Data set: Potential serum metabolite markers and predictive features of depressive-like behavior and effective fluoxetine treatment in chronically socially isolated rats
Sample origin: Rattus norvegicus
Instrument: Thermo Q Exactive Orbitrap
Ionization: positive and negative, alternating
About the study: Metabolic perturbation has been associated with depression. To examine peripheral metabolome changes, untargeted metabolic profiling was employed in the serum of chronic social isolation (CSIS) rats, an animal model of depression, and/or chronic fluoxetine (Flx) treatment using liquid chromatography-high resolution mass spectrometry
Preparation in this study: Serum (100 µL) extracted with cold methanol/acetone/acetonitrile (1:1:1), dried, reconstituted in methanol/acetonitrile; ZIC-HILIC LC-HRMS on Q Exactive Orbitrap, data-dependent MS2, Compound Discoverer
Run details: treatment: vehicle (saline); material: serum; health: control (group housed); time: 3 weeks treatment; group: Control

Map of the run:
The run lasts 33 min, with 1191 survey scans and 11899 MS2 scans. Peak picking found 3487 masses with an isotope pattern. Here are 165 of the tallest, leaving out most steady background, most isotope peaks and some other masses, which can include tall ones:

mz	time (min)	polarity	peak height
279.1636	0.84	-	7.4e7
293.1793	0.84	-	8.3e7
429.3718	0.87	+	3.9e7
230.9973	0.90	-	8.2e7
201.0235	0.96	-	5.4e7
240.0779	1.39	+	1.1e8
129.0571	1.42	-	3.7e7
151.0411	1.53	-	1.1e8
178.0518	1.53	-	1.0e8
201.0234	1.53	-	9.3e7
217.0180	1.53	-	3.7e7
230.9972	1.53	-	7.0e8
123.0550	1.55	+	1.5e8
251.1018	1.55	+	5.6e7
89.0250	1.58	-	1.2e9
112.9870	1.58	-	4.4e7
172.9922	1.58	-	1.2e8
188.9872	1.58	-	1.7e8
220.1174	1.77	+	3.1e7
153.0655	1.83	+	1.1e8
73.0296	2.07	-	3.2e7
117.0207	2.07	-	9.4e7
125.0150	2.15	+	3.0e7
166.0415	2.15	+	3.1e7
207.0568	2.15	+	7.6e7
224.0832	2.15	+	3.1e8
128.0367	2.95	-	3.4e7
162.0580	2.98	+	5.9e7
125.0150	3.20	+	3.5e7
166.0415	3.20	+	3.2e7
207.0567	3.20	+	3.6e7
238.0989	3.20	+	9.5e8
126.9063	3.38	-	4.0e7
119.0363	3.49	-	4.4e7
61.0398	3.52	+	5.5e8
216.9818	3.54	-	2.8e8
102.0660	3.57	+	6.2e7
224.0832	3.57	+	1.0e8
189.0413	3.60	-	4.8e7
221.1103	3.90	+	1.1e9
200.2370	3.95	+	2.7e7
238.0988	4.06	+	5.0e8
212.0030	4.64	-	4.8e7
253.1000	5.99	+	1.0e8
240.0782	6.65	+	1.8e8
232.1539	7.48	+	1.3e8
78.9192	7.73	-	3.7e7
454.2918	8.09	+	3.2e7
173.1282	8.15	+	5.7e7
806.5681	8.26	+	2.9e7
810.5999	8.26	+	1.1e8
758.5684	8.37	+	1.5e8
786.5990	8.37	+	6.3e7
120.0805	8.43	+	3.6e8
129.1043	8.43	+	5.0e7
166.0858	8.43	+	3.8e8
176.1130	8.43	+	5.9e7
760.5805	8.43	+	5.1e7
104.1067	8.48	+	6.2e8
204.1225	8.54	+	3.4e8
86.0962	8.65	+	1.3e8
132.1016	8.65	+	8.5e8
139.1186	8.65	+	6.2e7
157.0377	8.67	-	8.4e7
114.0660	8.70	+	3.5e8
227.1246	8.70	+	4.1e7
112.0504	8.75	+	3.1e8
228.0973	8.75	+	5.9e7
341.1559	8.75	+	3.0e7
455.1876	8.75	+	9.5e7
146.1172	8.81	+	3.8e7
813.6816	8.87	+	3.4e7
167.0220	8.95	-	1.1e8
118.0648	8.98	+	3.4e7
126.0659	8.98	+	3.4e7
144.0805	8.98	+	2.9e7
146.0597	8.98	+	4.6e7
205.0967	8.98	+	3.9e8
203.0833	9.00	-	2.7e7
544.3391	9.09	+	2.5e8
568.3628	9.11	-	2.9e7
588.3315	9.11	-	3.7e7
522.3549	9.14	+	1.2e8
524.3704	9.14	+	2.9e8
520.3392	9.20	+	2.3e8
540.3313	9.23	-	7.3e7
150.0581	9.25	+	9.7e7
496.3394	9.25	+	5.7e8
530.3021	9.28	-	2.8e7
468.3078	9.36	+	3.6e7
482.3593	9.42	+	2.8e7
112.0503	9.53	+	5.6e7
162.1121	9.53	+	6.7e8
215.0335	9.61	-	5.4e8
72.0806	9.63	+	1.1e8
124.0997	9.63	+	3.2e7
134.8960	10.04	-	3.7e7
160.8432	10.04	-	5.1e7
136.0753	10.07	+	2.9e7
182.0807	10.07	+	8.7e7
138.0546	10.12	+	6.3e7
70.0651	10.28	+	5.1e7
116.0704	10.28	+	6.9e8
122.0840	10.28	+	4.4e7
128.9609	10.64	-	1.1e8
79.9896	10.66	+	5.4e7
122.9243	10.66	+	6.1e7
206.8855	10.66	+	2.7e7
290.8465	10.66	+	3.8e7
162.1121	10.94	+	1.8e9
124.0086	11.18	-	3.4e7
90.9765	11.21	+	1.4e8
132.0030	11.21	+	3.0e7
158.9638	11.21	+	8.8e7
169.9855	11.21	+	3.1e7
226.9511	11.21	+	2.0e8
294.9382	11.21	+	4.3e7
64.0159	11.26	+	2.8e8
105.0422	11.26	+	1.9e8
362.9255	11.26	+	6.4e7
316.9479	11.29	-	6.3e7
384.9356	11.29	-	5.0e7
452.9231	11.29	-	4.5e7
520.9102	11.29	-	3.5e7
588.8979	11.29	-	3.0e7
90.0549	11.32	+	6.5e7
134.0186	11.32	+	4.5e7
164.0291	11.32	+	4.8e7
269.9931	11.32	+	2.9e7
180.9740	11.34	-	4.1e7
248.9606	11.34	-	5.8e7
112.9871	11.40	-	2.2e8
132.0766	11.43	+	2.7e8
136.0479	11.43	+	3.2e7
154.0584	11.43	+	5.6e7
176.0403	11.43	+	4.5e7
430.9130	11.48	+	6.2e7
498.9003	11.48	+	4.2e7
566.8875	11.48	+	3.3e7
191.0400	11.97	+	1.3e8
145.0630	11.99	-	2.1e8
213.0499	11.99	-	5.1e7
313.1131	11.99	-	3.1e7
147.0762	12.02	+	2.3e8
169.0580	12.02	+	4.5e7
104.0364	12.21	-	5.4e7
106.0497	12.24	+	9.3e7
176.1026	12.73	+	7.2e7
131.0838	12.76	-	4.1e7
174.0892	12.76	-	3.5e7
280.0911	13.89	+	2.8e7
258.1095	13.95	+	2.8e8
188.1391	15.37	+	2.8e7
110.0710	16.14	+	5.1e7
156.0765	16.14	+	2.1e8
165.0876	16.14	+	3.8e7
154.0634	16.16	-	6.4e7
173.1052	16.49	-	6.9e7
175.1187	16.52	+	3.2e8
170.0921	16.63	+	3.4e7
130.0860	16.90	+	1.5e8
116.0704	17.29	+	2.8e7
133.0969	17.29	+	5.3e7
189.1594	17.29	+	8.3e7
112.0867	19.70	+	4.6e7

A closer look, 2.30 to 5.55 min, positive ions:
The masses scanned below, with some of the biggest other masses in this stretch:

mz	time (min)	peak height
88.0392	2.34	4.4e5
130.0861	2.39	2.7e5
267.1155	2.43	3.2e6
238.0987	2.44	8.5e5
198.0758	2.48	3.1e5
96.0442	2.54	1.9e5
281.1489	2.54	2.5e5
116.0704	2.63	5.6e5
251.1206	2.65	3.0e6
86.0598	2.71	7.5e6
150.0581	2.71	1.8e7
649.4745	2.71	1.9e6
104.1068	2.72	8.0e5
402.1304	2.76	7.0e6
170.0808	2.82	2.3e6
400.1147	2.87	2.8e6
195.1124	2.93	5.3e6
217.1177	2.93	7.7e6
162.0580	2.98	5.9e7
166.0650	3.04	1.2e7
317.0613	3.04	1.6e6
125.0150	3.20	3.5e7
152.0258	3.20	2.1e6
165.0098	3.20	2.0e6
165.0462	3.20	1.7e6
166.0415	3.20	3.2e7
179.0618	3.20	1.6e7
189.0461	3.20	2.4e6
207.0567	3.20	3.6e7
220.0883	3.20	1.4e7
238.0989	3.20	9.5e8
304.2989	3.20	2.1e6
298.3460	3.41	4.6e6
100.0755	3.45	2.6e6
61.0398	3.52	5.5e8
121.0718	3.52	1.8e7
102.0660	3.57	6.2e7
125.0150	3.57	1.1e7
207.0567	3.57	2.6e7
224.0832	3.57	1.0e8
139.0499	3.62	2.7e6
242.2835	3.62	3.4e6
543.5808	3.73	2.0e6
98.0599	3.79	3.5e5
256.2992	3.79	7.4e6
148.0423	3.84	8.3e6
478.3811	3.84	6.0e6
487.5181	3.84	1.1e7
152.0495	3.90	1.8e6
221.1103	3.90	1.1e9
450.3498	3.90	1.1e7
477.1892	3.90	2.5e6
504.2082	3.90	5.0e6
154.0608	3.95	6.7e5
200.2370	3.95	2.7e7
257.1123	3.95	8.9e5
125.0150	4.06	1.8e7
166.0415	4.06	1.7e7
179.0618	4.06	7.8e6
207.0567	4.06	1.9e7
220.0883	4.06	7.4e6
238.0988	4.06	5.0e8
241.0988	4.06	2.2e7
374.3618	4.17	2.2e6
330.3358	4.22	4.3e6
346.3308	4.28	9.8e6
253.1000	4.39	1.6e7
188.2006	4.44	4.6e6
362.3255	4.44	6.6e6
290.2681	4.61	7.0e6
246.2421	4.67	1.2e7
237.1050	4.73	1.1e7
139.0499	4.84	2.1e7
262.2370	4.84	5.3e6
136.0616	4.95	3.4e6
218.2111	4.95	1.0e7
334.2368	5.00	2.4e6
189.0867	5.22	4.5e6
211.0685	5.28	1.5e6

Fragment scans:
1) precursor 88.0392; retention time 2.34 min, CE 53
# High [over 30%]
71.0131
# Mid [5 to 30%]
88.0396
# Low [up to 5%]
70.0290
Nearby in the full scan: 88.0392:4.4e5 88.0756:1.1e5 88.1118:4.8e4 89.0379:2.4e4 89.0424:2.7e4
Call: The ion is C3H6NO2+. Estimated probability 1.00.
Peak assignments: 70.0290: C3H4NO+ (loss of H2O); 71.0131: C3H3O2+ (loss of NH3); 88.0396: precursor

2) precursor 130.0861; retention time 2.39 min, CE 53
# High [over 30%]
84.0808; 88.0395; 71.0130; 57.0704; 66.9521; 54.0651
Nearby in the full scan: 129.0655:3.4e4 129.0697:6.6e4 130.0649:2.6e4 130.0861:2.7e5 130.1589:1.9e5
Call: C6H12NO2+; most likely C6H11NO2 as [M+H]+. No structure assigned. Estimated probability 0.94. Class: Carboxylic acids and derivatives.
Peak assignments: 57.0704: C4H9+ (loss of C2H3NO2); 71.0130: C3H3O2+ (loss of C3H9N); 84.0808: C5H10N+ (loss of CH2O2); 88.0395: C3H6NO2+ (loss of C3H6)
Ranked candidates for C6H11NO2 [M+H]+: Pipecolic acid, O=C(O)C1CCCCN1 0.16; 2-iminohexanoic acid, CCCCC(=N)C(=O)O 0.04; not listed 0.80

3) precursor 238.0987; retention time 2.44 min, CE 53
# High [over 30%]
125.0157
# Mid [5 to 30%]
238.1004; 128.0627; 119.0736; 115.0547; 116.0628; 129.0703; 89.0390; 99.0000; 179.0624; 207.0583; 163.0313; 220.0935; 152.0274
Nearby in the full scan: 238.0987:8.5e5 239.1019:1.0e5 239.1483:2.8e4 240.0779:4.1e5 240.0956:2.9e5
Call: The ion is C13H17ClNO+. Estimated probability 1.00. Class: Benzene and substituted derivatives.
Peak assignments: 89.0390: C7H5+ (loss of C6H12ClNO); 99.0000: C5H4Cl+ (loss of C8H13NO); 115.0547: C9H7+ (loss of C4H10ClNO); 125.0157: C7H6Cl+ (loss of C6H11NO); 128.0627: C10H8+•; 129.0703: C10H9+ (loss of C3H8ClNO); 152.0274: C8H7ClN+ (loss of C5H10O); 163.0313: C10H8Cl+ (loss of C3H9NO); 179.0624: C11H12Cl+ (loss of C2H5NO); 207.0583: C12H12ClO+ (loss of CH5N); 238.1004: precursor

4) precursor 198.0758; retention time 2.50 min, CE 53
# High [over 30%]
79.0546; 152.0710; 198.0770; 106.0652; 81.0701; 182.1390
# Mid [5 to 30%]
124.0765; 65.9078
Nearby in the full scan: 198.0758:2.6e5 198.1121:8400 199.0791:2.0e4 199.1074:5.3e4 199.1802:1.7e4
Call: The ion is C9H12NO4+. Estimated probability 1.00.
Peak assignments: 79.0546: C6H7+ (loss of C3H5NO4); 81.0701: C6H9+ (loss of C3H3NO4); 106.0652: C7H8N+ (loss of C2H4O4); 124.0765: C7H10NO+ (loss of C2H2O3); 152.0710: C8H10NO2+ (loss of CH2O2); 198.0770: precursor
Ranked candidates for C9H11NO4 [M+H]+: dopa, NC(Cc1ccc(O)c(O)c1)C(=O)O 0.15; 2-(4-hydroxy-3,5-dimethyl-6-oxo-1H-pyridin-2-yl)acetic acid, Cc1c(O)nc(CC(=O)O)c(C)c1O 0.05; not listed 0.80

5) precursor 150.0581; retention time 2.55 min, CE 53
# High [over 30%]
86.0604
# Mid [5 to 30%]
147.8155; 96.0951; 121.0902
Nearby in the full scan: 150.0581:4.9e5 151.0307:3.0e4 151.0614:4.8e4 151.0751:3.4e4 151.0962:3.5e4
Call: The ion is C5H12NO2S+. Estimated probability 0.96.
Peak assignments: 86.0604: C4H8NO+ (loss of CH4OS)

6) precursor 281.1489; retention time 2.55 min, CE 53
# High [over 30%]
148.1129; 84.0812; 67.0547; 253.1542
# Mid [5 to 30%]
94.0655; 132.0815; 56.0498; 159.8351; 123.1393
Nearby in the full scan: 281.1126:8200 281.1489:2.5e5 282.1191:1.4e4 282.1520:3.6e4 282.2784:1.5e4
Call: Best formula C14H20N2O4 as [M+H]+; not identified further.
Peak assignments: 56.0498: C3H6N+; 67.0547: C5H7+; 84.0812: C5H10N+ (loss of C9H11NO4); 94.0655: C6H8N+ (loss of C8H13NO4); 132.0815: C9H10N+ (loss of C5H11NO4); 148.1129: C10H14N+ (loss of C4H7NO4)

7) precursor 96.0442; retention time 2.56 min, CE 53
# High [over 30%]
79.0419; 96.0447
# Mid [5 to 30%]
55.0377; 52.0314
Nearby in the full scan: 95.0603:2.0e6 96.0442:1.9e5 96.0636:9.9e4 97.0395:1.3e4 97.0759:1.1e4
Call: C5H6NO+; most likely C5H5NO as [M+H]+. No structure assigned. Estimated probability 0.82.
Peak assignments: 79.0419: C5H5N+•; 96.0447: precursor
Ranked candidates for C5H5NO [M+H]+: Pyridine-N-oxide, [O-][n+]1ccccc1 0.37; N-cyclopenta-2,4-dien-1-ylidenehydroxylamine, ON=C1C=CC=C1 0.21; not listed 0.42

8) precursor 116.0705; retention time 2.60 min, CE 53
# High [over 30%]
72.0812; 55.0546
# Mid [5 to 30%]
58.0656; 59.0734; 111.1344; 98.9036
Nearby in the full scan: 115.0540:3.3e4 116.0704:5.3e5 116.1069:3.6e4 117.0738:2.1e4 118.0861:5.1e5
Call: The ion is C5H10NO2+. Estimated probability 1.00.
Peak assignments: 55.0546: C4H7+ (loss of CH3NO2); 58.0656: C3H8N+ (loss of C2H2O2); 72.0812: C4H10N+ (loss of CO2)

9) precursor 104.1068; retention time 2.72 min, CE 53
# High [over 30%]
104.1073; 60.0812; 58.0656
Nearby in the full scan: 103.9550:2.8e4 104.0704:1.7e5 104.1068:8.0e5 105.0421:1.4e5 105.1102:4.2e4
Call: Best structure, with high confidence: Choline, C[N+](C)(C)CCO (C5H14NO, [M]+). Estimated probability 0.92. Class: Organonitrogen compounds.
Peak assignments: 58.0656: C3H8N+ dimethyliminium; 60.0812: C3H10N+ protonated trimethylamine; 104.1073: precursor
Ranked candidates for C5H14NO [M]+: Choline, C[N+](C)(C)CCO 0.92; not listed 0.08

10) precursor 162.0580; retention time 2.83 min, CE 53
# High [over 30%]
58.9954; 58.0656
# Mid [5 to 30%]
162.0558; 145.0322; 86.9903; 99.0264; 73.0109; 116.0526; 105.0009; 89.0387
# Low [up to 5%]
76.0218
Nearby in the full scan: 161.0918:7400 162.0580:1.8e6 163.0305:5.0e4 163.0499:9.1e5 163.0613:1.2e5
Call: C6H12NO2S+; most likely C6H11NO2S as [M+H]+. No structure assigned. Estimated probability 0.99. Class: Carboxylic acids and derivatives.
Peak assignments: 58.0656: C3H8N+ (loss of C3H4O2S); 58.9954: C2H3S+ (loss of C4H9NO2); 73.0109: C3H5S+ (loss of C3H7NO2); 76.0218: C2H6NS+ (loss of C4H6O2); 86.9903: C3H3OS+ (loss of C3H9NO); 99.0264: C5H7S+ (loss of CH5NO2); 105.0009: C3H5O2S+ (loss of C3H7N); 116.0526: C5H10NS+ (loss of CH2O2); 145.0322: C6H9O2S+ (loss of NH3)
Ranked candidates for C6H11NO2S [M+H]+: CC1(C)NC(C(=O)O)CS1 0.29; 2-ethyl-1,3-thiazolidine-4-carboxylic acid, CCC1NC(C(=O)O)CS1 0.24; 6-methylthiomorpholine-3-carboxylic acid, CC1CNC(C(=O)O)CS1 0.04; not listed 0.43

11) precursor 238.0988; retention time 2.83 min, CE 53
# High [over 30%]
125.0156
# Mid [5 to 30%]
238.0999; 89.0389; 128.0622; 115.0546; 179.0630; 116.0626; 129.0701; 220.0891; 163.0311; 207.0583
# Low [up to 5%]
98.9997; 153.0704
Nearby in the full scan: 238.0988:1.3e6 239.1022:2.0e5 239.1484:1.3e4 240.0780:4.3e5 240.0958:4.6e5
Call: [M+H]+ of Ketamine (C13H16ClNO); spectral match. CNC1(c2ccccc2Cl)CCCCC1=O. Class: Benzenoids > Benzene and substituted derivatives.
Peak assignments: 89.0389: C7H5+ (loss of C6H12ClNO); 98.9997: C5H4Cl+ (loss of C8H13NO); 115.0546: C9H7+ (loss of C4H10ClNO); 125.0156: C7H6Cl+ chlorobenzyl; 129.0701: C10H9+ (loss of C3H8ClNO); 163.0311: C10H8Cl+ (loss of C3H9NO); 238.0999: precursor

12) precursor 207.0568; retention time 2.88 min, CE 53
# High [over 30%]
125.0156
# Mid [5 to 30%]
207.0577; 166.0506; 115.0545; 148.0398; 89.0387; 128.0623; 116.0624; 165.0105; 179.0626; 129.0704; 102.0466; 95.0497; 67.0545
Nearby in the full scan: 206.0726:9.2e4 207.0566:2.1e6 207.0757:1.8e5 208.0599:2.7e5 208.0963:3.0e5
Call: The ion is C12H12ClO+. Estimated probability 0.99.
Peak assignments: 67.0545: C5H7+ (loss of C7H5ClO); 89.0387: C7H5+ (loss of C5H7ClO); 95.0497: C6H7O+ (loss of C6H5Cl); 115.0545: C9H7+ (loss of C3H5ClO); 116.0624: C9H8+•; 125.0156: C7H6Cl+ (loss of C5H6O); 128.0623: C10H8+•; 129.0704: C10H9+ (loss of C2H3ClO); 165.0105: C9H6ClO+ (loss of C3H6); 179.0626: C11H12Cl+ (loss of CO); 207.0577: precursor

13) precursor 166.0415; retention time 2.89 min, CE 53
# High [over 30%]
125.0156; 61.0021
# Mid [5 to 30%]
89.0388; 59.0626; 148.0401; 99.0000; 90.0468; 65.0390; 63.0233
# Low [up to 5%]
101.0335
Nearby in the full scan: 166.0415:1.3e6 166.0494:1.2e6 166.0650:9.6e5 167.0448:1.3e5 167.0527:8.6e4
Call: The ion is C9H9ClN+. Estimated probability 0.99. Class: Benzene and substituted derivatives.
Peak assignments: 63.0233: C5H3+ (loss of C4H6ClN); 65.0390: C5H5+ (loss of C4H4ClN); 89.0388: C7H5+ (loss of C2H4ClN); 90.0468: C7H6+•; 99.0000: C5H4Cl+ (loss of C4H5N); 125.0156: C7H6Cl+ (loss of C2H3N)

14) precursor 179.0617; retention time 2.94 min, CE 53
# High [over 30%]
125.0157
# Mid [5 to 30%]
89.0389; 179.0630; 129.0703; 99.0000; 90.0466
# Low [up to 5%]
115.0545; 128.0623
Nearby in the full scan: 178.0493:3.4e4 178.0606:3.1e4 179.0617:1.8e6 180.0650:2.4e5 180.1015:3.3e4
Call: Comes out with scan 12, which has this ion among its fragments, so it may be a piece formed before the scan. From this scan alone: The ion is C11H12Cl+. Estimated probability 0.99. Class: Benzene and substituted derivatives.
Peak assignments: 89.0389: C7H5+ (loss of C4H7Cl); 99.0000: C5H4Cl+ (loss of C6H8); 115.0545: C9H7+ (loss of C2H5Cl); 125.0157: C7H6Cl+ (loss of C4H6); 129.0703: C10H9+ (loss of CH3Cl); 179.0630: precursor

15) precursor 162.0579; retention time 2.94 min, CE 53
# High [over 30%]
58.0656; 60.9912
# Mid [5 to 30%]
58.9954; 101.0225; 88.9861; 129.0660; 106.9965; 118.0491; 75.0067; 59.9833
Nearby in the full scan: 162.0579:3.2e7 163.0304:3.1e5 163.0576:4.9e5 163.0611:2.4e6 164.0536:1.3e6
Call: C6H12NO2S+; most likely C6H11NO2S as [M+H]+. No structure assigned. Estimated probability 0.97. Class: Carboxylic acids and derivatives.
Peak assignments: 58.0656: C3H8N+ (loss of C3H4O2S); 58.9954: C2H3S+ (loss of C4H9NO2)
Ranked candidates for C6H11NO2S [M+H]+: CC1(C)NC(C(=O)O)CS1 0.33; 2-ethyl-1,3-thiazolidine-4-carboxylic acid, CCC1NC(C(=O)O)CS1 0.13; not listed 0.54

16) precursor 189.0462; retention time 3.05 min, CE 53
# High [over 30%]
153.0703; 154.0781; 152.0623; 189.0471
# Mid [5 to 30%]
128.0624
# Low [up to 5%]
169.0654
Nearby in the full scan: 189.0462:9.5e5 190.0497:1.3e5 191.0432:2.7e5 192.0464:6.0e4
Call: The ion is C12H10Cl+. Estimated probability 0.99.
Peak assignments: 153.0703: C12H9+ (loss of HCl); 154.0781: C12H10+•; 189.0471: precursor
Ranked candidates: 1-(8-chloronaphthalen-1-yl)ethanol, CC(O)c1cccc2cccc(Cl)c12 as [M+H-H2O]+ 0.14; Clc1ccc(-c2ccccc2)cc1 as [M+H]+ 0.05; not listed 0.81

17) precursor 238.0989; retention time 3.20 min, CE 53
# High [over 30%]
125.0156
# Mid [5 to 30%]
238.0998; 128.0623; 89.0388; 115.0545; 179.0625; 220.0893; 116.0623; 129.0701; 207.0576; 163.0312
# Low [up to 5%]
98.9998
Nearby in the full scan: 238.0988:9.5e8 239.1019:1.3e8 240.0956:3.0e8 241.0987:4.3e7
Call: [M+H]+ of Ketamine (C13H16ClNO); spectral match. CNC1(c2ccccc2Cl)CCCCC1=O. Compound class: Benzenoids > Benzene and substituted derivatives.
Peak assignments: 89.0388: C7H5+ (loss of C6H12ClNO); 98.9998: C5H4Cl+ (loss of C8H13NO); 115.0545: C9H7+ (loss of C4H10ClNO); 125.0156: C7H6Cl+ chlorobenzyl; 128.0623: C10H8+•; 129.0701: C10H9+ (loss of C3H8ClNO); 163.0312: C10H8Cl+ (loss of C3H9NO); 238.0998: precursor

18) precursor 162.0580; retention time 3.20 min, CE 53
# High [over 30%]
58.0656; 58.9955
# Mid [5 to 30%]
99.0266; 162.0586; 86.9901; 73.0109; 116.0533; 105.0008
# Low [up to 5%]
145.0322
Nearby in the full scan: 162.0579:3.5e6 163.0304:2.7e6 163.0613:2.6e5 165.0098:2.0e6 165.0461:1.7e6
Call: C6H12NO2S+; most likely C6H11NO2S as [M+H]+. No structure assigned. Estimated probability 1.00. Class: Carboxylic acids and derivatives.
Peak assignments: 58.0656: C3H8N+ (loss of C3H4O2S); 58.9955: C2H3S+ (loss of C4H9NO2); 73.0109: C3H5S+ (loss of C3H7NO2); 86.9901: C3H3OS+ (loss of C3H9NO); 99.0266: C5H7S+ (loss of CH5NO2); 105.0008: C3H5O2S+ (loss of C3H7N); 116.0533: C5H10NS+ (loss of CH2O2); 145.0322: C6H9O2S+ (loss of NH3); 162.0586: precursor
Ranked candidates for C6H11NO2S [M+H]+: CC1(C)NC(C(=O)O)CS1 0.29; 2-ethyl-1,3-thiazolidine-4-carboxylic acid, CCC1NC(C(=O)O)CS1 0.24; 6-methylthiomorpholine-3-carboxylic acid, CC1CNC(C(=O)O)CS1 0.04; not listed 0.43

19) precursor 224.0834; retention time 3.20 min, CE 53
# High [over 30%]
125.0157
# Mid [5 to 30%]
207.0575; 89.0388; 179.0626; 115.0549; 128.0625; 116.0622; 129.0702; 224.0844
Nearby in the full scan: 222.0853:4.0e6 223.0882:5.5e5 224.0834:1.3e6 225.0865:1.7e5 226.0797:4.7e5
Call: Tentative: Norketamine (C12H14ClNO, [M+H]+), NC1(c2ccccc2Cl)CCCCC1=O, or a close isomer. Compound class: Benzene and substituted derivatives.
Peak assignments: 115.0549: C9H7+ (loss of C3H8ClNO); 125.0157: C7H6Cl+ (loss of C5H9NO); 129.0702: C10H9+ (loss of C2H6ClNO); 179.0626: C11H12Cl+ (loss of CH3NO); 207.0575: C12H12ClO+ (loss of NH3); 224.0844: precursor

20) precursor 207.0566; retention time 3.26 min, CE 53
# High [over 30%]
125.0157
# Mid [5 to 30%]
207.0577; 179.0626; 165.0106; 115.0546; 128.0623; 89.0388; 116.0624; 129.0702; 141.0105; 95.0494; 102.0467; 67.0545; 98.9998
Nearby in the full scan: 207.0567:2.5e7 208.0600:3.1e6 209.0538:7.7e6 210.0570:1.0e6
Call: The ion is C12H12ClO+. Estimated probability 0.99.
Peak assignments: 67.0545: C5H7+ (loss of C7H5ClO); 89.0388: C7H5+ (loss of C5H7ClO); 95.0494: C6H7O+ (loss of C6H5Cl); 98.9998: C5H4Cl+ (loss of C7H8O); 115.0546: C9H7+ (loss of C3H5ClO); 116.0624: C9H8+•; 125.0157: C7H6Cl+ (loss of C5H6O); 128.0623: C10H8+•; 129.0702: C10H9+ (loss of C2H3ClO); 141.0105: C7H6ClO+ (loss of C5H6); 165.0106: C9H6ClO+ (loss of C3H6); 179.0626: C11H12Cl+ (loss of CO); 207.0577: precursor
Ranked candidates for C12H13ClO2 [M+H-H2O]+: 2-(2-chlorophenyl)-2-hydroxycyclohexan-1-one, O=C1CCCCC1(O)c1ccccc1Cl 0.15; not listed 0.85

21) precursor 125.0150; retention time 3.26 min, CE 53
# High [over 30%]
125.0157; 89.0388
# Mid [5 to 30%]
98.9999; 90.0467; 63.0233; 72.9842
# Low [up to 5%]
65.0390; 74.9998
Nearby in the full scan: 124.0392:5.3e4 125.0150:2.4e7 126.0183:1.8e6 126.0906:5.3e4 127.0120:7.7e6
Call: This mass peaks at the same time as that of scan 11, whose fragments include this mass, so it may be a piece broken off in the ion source. Going by this scan only: The ion is C7H6Cl+. Estimated probability 0.99.
Peak assignments: 63.0233: C5H3+ (loss of C2H3Cl); 65.0390: C5H5+ (loss of C2HCl); 72.9842: C3H2Cl+ (loss of C4H4); 74.9998: C3H4Cl+ (loss of C4H2); 89.0388: C7H5+ (loss of HCl); 90.0467: C7H6+•; 98.9999: C5H4Cl+ (loss of C2H2); 125.0157: precursor

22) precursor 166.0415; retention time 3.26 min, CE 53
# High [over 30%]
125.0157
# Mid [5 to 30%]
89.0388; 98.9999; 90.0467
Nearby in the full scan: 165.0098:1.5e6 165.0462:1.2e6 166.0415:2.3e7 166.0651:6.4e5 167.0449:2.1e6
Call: The ion is C9H9ClN+. Estimated probability 0.99. Class: Benzene and substituted derivatives.
Peak assignments: 89.0388: C7H5+ (loss of C2H4ClN); 90.0467: C7H6+•; 98.9999: C5H4Cl+ (loss of C4H5N); 125.0157: C7H6Cl+ (loss of C2H3N)

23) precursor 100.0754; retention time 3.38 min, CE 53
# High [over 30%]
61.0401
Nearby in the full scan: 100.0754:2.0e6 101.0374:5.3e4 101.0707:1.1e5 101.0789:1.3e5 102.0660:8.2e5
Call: Tentative composition C5H10NO+. Much of the strong signal is not assigned to this ion.

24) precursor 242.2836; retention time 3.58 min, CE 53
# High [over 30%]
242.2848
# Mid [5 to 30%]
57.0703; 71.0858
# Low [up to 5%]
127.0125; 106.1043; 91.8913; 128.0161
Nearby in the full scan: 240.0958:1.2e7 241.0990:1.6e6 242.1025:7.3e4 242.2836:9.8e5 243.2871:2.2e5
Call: The ion is C16H36N+. Estimated probability 1.00. Class: Organonitrogen compounds.
Peak assignments: 57.0703: C4H9+ (loss of C12H27N); 71.0858: C5H11+ (loss of C11H25N); 242.2848: precursor

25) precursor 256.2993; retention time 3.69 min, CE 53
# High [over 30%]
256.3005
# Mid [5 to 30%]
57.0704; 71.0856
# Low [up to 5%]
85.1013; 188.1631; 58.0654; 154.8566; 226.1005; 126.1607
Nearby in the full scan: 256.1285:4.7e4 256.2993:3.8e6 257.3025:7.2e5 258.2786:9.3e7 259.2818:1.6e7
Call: The ion is C17H38N+. Estimated probability 1.00. Class: Organonitrogen compounds.
Peak assignments: 57.0704: C4H9+ (loss of C13H29N); 58.0654: C3H8N+ (loss of C14H30); 71.0856: C5H11+ (loss of C12H27N); 85.1013: C6H13+ (loss of C11H25N); 256.3005: precursor

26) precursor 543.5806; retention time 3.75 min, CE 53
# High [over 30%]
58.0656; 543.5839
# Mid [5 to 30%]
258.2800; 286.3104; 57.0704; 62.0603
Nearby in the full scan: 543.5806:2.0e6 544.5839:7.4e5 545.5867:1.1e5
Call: No confident match or formula.

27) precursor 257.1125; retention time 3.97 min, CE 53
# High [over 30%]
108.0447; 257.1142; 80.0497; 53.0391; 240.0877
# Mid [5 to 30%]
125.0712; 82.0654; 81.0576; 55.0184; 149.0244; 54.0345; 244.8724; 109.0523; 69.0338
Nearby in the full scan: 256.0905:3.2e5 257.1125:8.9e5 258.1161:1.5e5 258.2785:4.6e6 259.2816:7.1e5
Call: C11H17N2O5+; most likely C11H16N2O5 as [M+H]+. No structure assigned. Estimated probability 0.74.
Peak assignments: 53.0391: C4H5+; 54.0345: C3H4N+; 55.0184: C3H3O+; 69.0338: C4H5O+ (loss of C7H12N2O4); 80.0497: C5H6N+ (loss of C6H11NO5); 82.0654: C5H8N+ (loss of C6H9NO5); 108.0447: C6H6NO+ (loss of C5H11NO4); 125.0712: C6H9N2O+ (loss of C5H8O4); 149.0244: C8H5O3+; 240.0877: C11H14NO5+ (loss of NH3); 257.1142: precursor
Ranked candidates for C11H16N2O5 [M+H]+: 1-(beta-Ribofuranosyl)-1,4-dihydronicotinamide, NC(=O)C1=CN(C2OC(CO)C(O)C2O)C=CC1 0.49; not listed 0.51

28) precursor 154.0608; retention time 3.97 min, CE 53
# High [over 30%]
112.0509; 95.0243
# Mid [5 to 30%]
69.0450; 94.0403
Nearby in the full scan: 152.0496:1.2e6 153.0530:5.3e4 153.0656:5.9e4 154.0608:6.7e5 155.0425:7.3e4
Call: The ion is C6H8N3O2+. Estimated probability 1.00.
Peak assignments: 69.0450: C3H5N2+ (loss of C3H3NO2); 94.0403: C4H4N3+ (loss of C2H4O2); 95.0243: C4H3N2O+ (loss of C2H5NO); 112.0509: C4H6N3O+ (loss of C2H2O)

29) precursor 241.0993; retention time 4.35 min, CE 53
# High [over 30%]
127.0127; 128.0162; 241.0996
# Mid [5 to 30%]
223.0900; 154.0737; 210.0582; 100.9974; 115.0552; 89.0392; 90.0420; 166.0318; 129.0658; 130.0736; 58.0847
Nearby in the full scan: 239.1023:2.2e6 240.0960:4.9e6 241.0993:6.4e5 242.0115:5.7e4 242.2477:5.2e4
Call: Tentative composition C11H15N2O4+. The selected precursor is its M+2 isotope peak.

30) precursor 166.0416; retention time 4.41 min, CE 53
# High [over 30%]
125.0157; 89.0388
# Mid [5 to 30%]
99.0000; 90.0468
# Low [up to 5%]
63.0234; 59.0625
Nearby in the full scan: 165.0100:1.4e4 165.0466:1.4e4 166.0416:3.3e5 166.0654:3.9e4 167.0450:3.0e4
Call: The ion is C9H9ClN+. Estimated probability 0.99. Class: Benzene and substituted derivatives.
Peak assignments: 63.0234: C5H3+ (loss of C4H6ClN); 89.0388: C7H5+ (loss of C2H4ClN); 90.0468: C7H6+•; 99.0000: C5H4Cl+ (loss of C4H5N); 125.0157: C7H6Cl+ (loss of C2H3N)

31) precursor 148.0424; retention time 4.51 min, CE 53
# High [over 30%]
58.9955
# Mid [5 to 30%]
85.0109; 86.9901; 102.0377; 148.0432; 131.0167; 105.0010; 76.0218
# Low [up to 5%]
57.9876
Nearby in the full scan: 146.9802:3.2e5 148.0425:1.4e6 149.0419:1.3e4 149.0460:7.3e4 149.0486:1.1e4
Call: The ion is C5H10NO2S+. Estimated probability 1.00. Class: Carboxylic acids and derivatives.
Peak assignments: 58.9955: C2H3S+ (loss of C3H7NO2); 76.0218: C2H6NS+ (loss of C3H4O2); 85.0109: C4H5S+ (loss of CH5NO2); 86.9901: C3H3OS+ (loss of C2H7NO); 102.0377: C4H8NS+ (loss of CH2O2); 105.0010: C3H5O2S+ (loss of C2H5N); 131.0167: C5H7O2S+ (loss of NH3); 148.0432: precursor

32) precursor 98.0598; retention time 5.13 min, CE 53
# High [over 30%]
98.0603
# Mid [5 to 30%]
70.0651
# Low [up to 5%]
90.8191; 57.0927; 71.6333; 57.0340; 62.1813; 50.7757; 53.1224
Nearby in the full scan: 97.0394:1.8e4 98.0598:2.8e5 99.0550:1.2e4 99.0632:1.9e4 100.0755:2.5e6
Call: The ion is C5H8NO+.

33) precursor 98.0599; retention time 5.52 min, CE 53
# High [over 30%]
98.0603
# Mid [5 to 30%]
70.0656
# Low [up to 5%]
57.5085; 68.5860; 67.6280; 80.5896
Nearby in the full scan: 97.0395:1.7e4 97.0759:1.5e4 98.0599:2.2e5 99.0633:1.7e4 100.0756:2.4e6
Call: The ion is C5H8NO+. This scan alone may not settle the call.

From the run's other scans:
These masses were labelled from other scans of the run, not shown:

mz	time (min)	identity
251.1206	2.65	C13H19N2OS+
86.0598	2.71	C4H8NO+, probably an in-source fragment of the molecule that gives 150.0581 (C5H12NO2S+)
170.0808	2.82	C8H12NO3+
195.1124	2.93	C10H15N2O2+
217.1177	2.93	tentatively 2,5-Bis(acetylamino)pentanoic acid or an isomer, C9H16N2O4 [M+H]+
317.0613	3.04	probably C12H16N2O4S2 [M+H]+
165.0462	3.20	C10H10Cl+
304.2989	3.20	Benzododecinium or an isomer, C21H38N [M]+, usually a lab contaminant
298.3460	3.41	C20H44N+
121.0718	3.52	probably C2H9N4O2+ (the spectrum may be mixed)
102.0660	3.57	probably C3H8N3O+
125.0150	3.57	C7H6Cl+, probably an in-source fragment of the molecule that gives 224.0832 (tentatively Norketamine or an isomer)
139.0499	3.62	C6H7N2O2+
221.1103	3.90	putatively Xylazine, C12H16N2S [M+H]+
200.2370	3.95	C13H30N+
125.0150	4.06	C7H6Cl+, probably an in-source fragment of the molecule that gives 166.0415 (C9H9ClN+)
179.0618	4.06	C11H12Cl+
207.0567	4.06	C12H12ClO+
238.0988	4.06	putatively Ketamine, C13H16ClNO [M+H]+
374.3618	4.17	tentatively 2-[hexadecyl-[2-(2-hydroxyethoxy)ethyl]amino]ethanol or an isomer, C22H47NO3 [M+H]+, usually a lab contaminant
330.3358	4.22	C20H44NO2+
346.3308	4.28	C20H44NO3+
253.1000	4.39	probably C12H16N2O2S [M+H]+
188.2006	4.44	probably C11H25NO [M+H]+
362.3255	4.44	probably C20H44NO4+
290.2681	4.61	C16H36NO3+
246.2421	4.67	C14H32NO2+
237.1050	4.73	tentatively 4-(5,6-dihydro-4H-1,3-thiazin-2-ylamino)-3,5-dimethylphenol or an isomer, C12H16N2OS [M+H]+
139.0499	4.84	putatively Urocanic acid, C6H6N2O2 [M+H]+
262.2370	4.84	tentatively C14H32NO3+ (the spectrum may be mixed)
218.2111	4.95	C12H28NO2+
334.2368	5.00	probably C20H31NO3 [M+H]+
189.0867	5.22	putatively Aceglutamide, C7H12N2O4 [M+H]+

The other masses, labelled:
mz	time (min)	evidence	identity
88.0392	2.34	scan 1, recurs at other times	C3H6NO2+ (perhaps background, or a peak's tail)
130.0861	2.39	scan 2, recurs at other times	probably C6H11NO2 [M+H]+ (perhaps background, or a peak's tail)
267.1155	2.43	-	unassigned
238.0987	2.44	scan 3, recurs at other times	C13H17ClNO+ (perhaps background, or a peak's tail)
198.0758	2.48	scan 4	C9H12NO4+
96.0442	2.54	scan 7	probably C5H5NO [M+H]+
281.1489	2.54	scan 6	probably C14H20N2O4 [M+H]+
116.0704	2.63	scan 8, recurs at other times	C5H10NO2+ (perhaps background, or a peak's tail)
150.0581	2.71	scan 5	C5H12NO2S+
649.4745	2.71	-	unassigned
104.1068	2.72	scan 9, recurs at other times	Choline, C5H14NO [M]+ (perhaps background, or a peak's tail)
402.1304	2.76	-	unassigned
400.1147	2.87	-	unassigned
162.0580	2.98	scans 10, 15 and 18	probably C6H11NO2S [M+H]+
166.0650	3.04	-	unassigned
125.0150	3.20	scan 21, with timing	C7H6Cl+, probably an in-source fragment of the molecule that gives 238.0989 (putatively Ketamine)
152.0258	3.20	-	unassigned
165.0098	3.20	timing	probably an in-source fragment of the molecule that gives 207.0567 (C12H12ClO+)
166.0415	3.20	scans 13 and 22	C9H9ClN+
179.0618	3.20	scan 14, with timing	C11H12Cl+, probably an in-source fragment of the molecule that gives 207.0567 (C12H12ClO+)
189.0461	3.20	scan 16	C12H10Cl+
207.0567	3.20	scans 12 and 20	C12H12ClO+
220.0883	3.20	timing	probably [M+H-H2O]+ of the molecule that gives 238.0989 (putatively Ketamine)
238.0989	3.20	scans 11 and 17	putatively Ketamine, C13H16ClNO [M+H]+
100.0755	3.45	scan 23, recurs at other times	tentatively C5H10NO+ (the spectrum may be mixed) (perhaps background, or a peak's tail)
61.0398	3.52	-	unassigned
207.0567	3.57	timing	probably [M+H-NH3]+ of the molecule that gives 224.0832 (tentatively Norketamine or an isomer)
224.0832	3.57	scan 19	tentatively Norketamine or an isomer, C12H14ClNO [M+H]+
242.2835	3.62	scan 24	C16H36N+
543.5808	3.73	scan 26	unassigned
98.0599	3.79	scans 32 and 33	probably C5H8NO+
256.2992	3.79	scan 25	C17H38N+
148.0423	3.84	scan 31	C5H10NO2S+
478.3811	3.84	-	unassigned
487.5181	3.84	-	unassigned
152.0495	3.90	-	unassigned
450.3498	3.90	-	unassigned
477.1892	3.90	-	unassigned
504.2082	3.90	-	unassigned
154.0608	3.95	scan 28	C6H8N3O2+
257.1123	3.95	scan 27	probably C11H16N2O5 [M+H]+
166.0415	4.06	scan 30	C9H9ClN+
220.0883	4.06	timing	probably [M+H-H2O]+ of the molecule that gives 238.0988 (putatively Ketamine)
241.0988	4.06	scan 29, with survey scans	probably an isotope peak of 238.0988
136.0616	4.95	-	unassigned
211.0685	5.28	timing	probably [M+Na]+ of the molecule that gives 189.0867 (putatively Aceglutamide)

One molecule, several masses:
- At 3.20 min, 3 masses probably come from one molecule, putatively Ketamine (C13H16ClNO): 238.0989 [M+H]+, 220.0883 [M+H-H2O]+ and 125.0150 fragment.
- At 3.57 min, 3 masses probably come from one molecule, tentatively Norketamine or an isomer (C12H14ClNO): 224.0832 [M+H]+, 207.0567 [M+H-NH3]+ and 125.0150 fragment.
- At 4.06 min, 2 masses probably come from one molecule, putatively Ketamine (C13H16ClNO): 238.0988 [M+H]+ and 220.0883 [M+H-H2O]+.
- At 5.22 min, 2 masses probably come from one molecule, putatively Aceglutamide (C7H12N2O4): 189.0867 [M+H]+ and 211.0685 [M+Na]+.